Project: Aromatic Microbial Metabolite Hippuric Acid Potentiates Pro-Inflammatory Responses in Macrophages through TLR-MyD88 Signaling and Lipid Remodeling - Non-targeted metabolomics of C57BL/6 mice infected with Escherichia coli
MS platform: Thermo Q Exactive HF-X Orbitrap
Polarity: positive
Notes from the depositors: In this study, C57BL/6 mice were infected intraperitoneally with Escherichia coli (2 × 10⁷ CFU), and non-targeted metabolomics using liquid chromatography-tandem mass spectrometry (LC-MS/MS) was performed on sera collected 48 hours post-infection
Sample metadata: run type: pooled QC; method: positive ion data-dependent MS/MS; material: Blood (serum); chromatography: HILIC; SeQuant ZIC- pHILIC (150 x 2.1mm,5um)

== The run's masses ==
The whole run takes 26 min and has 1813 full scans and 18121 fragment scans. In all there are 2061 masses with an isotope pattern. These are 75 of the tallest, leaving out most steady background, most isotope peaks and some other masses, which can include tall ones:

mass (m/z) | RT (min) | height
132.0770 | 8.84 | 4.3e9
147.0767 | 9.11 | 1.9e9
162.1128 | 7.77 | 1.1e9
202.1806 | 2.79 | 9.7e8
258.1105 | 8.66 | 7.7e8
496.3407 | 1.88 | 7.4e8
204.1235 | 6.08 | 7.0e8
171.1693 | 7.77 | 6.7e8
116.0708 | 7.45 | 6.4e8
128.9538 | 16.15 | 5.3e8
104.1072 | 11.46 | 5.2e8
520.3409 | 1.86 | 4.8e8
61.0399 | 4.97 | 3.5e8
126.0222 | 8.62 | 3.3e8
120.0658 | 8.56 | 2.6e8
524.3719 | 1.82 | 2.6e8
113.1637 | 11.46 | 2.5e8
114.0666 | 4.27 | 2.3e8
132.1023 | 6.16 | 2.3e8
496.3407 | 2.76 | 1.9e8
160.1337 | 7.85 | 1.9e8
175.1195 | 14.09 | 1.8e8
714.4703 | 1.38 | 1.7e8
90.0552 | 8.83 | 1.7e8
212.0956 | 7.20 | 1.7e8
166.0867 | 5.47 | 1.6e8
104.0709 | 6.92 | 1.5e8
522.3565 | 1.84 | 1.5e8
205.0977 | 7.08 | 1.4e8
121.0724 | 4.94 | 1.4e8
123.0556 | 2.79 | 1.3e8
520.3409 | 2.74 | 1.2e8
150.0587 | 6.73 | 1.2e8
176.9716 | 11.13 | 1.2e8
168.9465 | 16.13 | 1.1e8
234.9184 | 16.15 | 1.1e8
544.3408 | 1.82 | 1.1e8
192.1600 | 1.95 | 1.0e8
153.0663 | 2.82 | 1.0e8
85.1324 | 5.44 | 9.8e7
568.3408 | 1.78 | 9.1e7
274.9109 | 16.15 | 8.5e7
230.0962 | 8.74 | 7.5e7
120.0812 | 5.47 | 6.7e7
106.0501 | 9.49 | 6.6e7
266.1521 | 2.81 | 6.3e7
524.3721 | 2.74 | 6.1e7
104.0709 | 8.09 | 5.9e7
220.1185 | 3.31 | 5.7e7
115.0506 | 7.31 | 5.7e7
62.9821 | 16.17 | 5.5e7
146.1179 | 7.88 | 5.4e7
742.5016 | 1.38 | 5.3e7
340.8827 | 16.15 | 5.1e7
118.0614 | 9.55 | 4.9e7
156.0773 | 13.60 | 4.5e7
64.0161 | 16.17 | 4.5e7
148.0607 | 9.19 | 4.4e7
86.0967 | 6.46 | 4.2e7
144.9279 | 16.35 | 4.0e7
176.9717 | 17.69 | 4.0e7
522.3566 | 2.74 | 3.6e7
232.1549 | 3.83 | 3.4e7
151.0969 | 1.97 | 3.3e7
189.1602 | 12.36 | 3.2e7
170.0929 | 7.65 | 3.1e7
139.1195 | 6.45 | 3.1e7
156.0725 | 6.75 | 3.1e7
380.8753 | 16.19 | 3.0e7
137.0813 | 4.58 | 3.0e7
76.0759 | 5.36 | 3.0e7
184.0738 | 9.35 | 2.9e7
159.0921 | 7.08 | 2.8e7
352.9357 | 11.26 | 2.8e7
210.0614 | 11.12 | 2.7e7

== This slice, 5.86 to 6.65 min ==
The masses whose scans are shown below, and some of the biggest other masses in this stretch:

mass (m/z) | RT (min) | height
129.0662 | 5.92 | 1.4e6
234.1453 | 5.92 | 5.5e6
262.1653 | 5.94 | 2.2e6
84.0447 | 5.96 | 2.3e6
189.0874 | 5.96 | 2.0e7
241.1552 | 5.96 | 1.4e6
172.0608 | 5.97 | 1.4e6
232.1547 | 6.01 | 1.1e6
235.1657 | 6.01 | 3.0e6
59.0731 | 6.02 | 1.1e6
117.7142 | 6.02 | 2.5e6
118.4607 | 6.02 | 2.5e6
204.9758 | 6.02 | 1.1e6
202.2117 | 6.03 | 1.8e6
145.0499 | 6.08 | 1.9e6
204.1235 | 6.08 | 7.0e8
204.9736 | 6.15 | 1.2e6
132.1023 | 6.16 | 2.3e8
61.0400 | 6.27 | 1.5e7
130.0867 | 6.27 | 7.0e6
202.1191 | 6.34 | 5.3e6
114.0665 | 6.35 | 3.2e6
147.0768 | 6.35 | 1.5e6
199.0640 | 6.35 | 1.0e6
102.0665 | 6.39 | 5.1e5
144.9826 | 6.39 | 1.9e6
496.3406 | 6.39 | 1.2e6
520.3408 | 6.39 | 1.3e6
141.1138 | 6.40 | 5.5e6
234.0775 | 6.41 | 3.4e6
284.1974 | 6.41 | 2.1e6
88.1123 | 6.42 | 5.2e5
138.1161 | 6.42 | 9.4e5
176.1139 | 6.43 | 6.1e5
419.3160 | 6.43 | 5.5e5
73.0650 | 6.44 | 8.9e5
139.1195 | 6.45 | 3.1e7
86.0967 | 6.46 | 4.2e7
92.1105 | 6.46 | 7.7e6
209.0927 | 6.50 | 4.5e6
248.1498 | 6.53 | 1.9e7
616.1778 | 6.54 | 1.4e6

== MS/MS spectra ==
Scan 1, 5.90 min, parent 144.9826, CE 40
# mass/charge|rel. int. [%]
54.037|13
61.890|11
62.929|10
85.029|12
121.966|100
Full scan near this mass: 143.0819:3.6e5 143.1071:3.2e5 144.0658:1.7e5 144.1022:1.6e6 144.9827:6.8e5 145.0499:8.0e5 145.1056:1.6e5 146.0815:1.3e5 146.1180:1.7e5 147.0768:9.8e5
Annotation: Likely inorganic or metal-containing ion. The spectrum may be mixed.

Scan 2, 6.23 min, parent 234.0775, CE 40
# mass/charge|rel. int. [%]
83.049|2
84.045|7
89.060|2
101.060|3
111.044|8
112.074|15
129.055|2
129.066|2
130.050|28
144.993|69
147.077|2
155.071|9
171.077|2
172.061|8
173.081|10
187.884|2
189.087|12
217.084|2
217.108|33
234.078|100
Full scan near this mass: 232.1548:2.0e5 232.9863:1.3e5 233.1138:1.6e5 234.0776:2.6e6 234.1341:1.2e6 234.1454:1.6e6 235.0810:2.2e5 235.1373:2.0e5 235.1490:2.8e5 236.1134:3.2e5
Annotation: Likely formula C7H17NO4S ([M+Na]+, ion C7H17NNaO4S+). Likely class: Organic sulfonic acids and derivatives. The spectrum may be mixed.
Chance of each structure for C7H17NO4S [M+Na]+: C[N+](C)(CCO)CCCS(=O)(=O)[O-], p=0.34 | other, p=0.66
Annotated peaks: 234.078 C7H17NNaO4S+ (precursor) | 144.993 C3H6NaO3S+ (C4H11NO lost) | 130.050 C5H8NO3+ | 112.074 C4H11NNaO+ (C3H6O3S lost) | 111.044 C6H7O2+ | 84.045 C4H6NO+

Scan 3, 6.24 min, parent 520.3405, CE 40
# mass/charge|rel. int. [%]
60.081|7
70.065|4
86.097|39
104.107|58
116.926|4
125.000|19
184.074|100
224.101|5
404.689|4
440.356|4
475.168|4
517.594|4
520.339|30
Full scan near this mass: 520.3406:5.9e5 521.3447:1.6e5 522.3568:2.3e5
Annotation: lysophosphatidylcholine; LPC 18:2; C26H50NO7P; [M+H]+.
Annotated peaks: 520.339 C26H51NO7P+ (precursor) | 184.074 C5H15NO4P+ | 125.000 C2H6O4P+ | 104.107 C5H14NO+ | 86.097 C5H12N+ | 60.081 C3H10N+

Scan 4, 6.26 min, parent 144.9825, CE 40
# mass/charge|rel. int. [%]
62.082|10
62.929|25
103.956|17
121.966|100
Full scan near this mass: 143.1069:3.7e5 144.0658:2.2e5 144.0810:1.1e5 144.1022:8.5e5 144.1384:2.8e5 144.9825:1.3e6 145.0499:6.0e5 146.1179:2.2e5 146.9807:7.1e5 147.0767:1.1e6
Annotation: Likely inorganic or metal-containing ion.

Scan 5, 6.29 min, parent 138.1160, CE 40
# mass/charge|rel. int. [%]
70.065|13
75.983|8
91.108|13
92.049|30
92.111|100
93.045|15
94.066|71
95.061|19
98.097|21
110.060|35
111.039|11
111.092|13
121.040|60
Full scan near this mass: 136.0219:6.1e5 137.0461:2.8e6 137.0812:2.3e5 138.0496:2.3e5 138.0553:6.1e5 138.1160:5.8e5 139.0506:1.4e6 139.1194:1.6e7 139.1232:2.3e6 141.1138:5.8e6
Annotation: Neutral losses: CH2O2 to 92.111. Fragments with one fitting formula: 111.092 C6H11N2+, 98.097 C6H12N+, 95.061 C5H7N2+, 94.066 C6H8N+, 70.065 C4H8N+. The spectrum may be mixed.

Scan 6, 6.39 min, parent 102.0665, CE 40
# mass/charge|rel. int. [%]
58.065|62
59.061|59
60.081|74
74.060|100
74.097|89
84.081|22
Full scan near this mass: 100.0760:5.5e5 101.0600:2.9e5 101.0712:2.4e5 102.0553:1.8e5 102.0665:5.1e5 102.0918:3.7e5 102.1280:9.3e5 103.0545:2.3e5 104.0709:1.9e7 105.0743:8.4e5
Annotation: Likely formula C3H7N3O ([M+H]+, ion C3H8N3O+). The spectrum may be mixed.

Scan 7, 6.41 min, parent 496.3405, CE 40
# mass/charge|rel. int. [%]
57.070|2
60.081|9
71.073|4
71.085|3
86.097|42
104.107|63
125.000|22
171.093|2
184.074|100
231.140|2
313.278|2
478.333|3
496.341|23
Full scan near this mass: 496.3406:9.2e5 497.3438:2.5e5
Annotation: lysophosphatidylcholine; LPC 16:0; C24H50NO7P; [M+H]+.
Annotated peaks: 496.341 C24H51NO7P+ (precursor) | 184.074 C5H15NO4P+ | 125.000 C2H6O4P+ | 104.107 C5H14NO+ | 86.097 C5H12N+ | 60.081 C3H10N+

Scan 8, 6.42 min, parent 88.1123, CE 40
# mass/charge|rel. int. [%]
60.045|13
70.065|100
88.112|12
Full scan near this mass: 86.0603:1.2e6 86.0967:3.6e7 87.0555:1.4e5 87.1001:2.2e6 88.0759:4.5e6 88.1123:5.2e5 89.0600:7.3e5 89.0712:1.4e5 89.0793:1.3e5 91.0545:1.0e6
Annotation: Tentative composition C5H14N+. The spectrum may be mixed.

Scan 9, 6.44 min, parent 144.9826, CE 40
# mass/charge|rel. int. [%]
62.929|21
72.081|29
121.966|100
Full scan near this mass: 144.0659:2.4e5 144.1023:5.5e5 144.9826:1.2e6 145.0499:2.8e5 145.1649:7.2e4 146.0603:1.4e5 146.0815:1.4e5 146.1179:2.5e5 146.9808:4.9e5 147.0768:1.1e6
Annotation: Likely inorganic or metal-containing ion. A better scan would help confirm this.

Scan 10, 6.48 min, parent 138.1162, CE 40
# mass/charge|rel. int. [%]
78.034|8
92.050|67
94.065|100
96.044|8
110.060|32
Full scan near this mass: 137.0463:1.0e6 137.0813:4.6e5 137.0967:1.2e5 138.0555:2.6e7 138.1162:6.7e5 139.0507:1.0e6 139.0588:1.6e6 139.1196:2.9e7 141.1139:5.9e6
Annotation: Fragments with one fitting formula: 94.065 C6H8N+. The spectrum may be mixed.

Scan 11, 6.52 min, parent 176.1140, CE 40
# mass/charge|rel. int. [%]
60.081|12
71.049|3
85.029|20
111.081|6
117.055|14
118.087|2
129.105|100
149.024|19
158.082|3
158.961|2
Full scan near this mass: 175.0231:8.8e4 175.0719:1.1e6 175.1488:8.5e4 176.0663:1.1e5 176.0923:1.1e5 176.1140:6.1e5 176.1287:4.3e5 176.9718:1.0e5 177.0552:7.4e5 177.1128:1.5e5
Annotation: Fragments with one fitting formula: 117.055 C5H9O3+. The spectrum may be mixed.

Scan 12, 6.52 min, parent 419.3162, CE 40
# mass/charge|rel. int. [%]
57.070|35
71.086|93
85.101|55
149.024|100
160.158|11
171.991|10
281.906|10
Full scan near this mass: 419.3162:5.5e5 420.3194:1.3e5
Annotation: Composition C26H43O4+; not identified further. Likely class: Benzene and substituted derivatives.
Annotated peaks: 149.024 C8H5O3+ | 85.101 C6H13+ | 71.086 C5H11+ | 57.070 C4H9+

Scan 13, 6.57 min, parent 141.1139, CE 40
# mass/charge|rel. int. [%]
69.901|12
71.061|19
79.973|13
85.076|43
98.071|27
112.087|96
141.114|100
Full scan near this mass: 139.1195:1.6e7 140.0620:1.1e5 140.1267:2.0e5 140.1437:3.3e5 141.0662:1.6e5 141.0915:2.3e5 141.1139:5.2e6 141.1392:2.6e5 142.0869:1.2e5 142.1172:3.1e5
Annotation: [M+H]+ of C6H12N4; probably Methenamine, C1N2CN3CN1CN(C2)C3 or a near isomer. Likely class: Diazinanes.
Chance of each structure for C6H12N4 [M+H]+: Methenamine, C1N2CN3CN1CN(C2)C3, p=0.44 | other, p=0.56
Annotated peaks: 141.114 C6H13N4+ (precursor) | 112.087 C5H10N3+ (CH3N lost) | 98.071 C4H8N3+ (C2H5N lost) | 85.076 C4H9N2+ (C2H4N2 lost) | 71.061 C3H7N2+ (C3H6N2 lost)

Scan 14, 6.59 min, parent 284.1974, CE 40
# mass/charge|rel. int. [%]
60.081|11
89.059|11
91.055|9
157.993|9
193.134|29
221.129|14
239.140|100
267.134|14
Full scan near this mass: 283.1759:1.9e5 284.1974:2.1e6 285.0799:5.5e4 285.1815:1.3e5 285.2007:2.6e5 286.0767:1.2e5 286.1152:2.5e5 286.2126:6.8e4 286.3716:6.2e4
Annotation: Tentative composition C14H26N3O3+.
Annotated peaks: 239.140 C12H19N2O3+ (C2H7N lost) | 221.129 C12H17N2O2+ | 193.134 C11H17N2O+ (C3H9NO2 lost) | 91.055 C7H7+ (C7H19N3O3 lost) | 60.081 C3H10N+

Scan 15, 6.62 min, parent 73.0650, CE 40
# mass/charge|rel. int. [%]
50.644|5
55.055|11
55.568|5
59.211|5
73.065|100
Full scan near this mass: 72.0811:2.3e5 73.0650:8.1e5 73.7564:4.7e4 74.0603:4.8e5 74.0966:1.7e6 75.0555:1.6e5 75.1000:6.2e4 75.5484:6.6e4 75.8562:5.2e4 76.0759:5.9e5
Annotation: Composition C4H9O+; not identified further. Another ion of the same compound would help confirm this.

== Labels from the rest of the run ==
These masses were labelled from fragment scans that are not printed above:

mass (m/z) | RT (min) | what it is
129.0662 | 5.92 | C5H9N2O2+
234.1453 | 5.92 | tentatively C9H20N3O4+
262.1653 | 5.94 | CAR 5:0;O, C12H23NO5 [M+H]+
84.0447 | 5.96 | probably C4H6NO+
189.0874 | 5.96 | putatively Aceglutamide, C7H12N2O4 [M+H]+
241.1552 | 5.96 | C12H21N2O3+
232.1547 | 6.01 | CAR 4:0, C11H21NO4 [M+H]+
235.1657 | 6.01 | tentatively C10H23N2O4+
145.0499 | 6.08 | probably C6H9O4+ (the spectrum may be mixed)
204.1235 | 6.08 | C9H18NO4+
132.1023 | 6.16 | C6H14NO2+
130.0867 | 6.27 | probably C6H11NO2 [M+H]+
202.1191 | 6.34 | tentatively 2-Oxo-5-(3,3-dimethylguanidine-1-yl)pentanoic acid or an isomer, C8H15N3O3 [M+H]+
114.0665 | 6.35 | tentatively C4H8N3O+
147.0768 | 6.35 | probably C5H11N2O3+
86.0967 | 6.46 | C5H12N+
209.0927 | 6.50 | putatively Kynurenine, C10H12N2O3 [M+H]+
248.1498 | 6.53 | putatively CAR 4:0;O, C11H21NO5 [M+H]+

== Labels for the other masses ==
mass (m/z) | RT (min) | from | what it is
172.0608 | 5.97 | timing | probably [M+H-NH3]+ of the molecule that gives 189.0874 (putatively Aceglutamide)
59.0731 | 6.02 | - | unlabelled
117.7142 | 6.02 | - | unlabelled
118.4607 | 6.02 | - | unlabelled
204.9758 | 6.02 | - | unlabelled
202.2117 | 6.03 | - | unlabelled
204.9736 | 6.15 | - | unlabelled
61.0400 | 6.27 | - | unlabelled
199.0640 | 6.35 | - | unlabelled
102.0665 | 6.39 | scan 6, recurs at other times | probably C3H7N3O [M+H]+ (the spectrum may be mixed) (perhaps background, or a peak's tail)
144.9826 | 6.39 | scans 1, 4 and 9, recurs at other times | probably an inorganic or metal-containing ion (perhaps background, or a peak's tail)
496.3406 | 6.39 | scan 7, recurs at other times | LPC 16:0, C24H50NO7P [M+H]+ (perhaps background, or a peak's tail)
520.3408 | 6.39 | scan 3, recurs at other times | LPC 18:2, C26H50NO7P [M+H]+ (perhaps background, or a peak's tail)
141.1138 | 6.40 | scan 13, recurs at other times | likely Methenamine or an isomer, C6H12N4 [M+H]+, usually a lab contaminant (perhaps background, or a peak's tail)
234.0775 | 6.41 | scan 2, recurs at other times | probably C7H17NO4S [M+Na]+ (the spectrum may be mixed) (perhaps background, or a peak's tail)
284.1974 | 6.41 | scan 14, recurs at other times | tentatively C14H26N3O3+ (perhaps background, or a peak's tail)
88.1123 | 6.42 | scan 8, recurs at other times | tentatively C5H14N+ (the spectrum may be mixed) (perhaps background, or a peak's tail)
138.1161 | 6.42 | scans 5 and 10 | unlabelled
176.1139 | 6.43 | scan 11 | unlabelled
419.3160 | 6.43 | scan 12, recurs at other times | C26H43O4+ (perhaps background, or a peak's tail)
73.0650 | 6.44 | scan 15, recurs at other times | probably C4H9O+ (perhaps background, or a peak's tail)
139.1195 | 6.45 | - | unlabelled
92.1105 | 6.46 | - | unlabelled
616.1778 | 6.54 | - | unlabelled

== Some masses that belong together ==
- At 5.96 min, 2 masses probably come from one molecule, putatively Aceglutamide (C7H12N2O4): 189.0874 [M+H]+ and 172.0608 [M+H-NH3]+.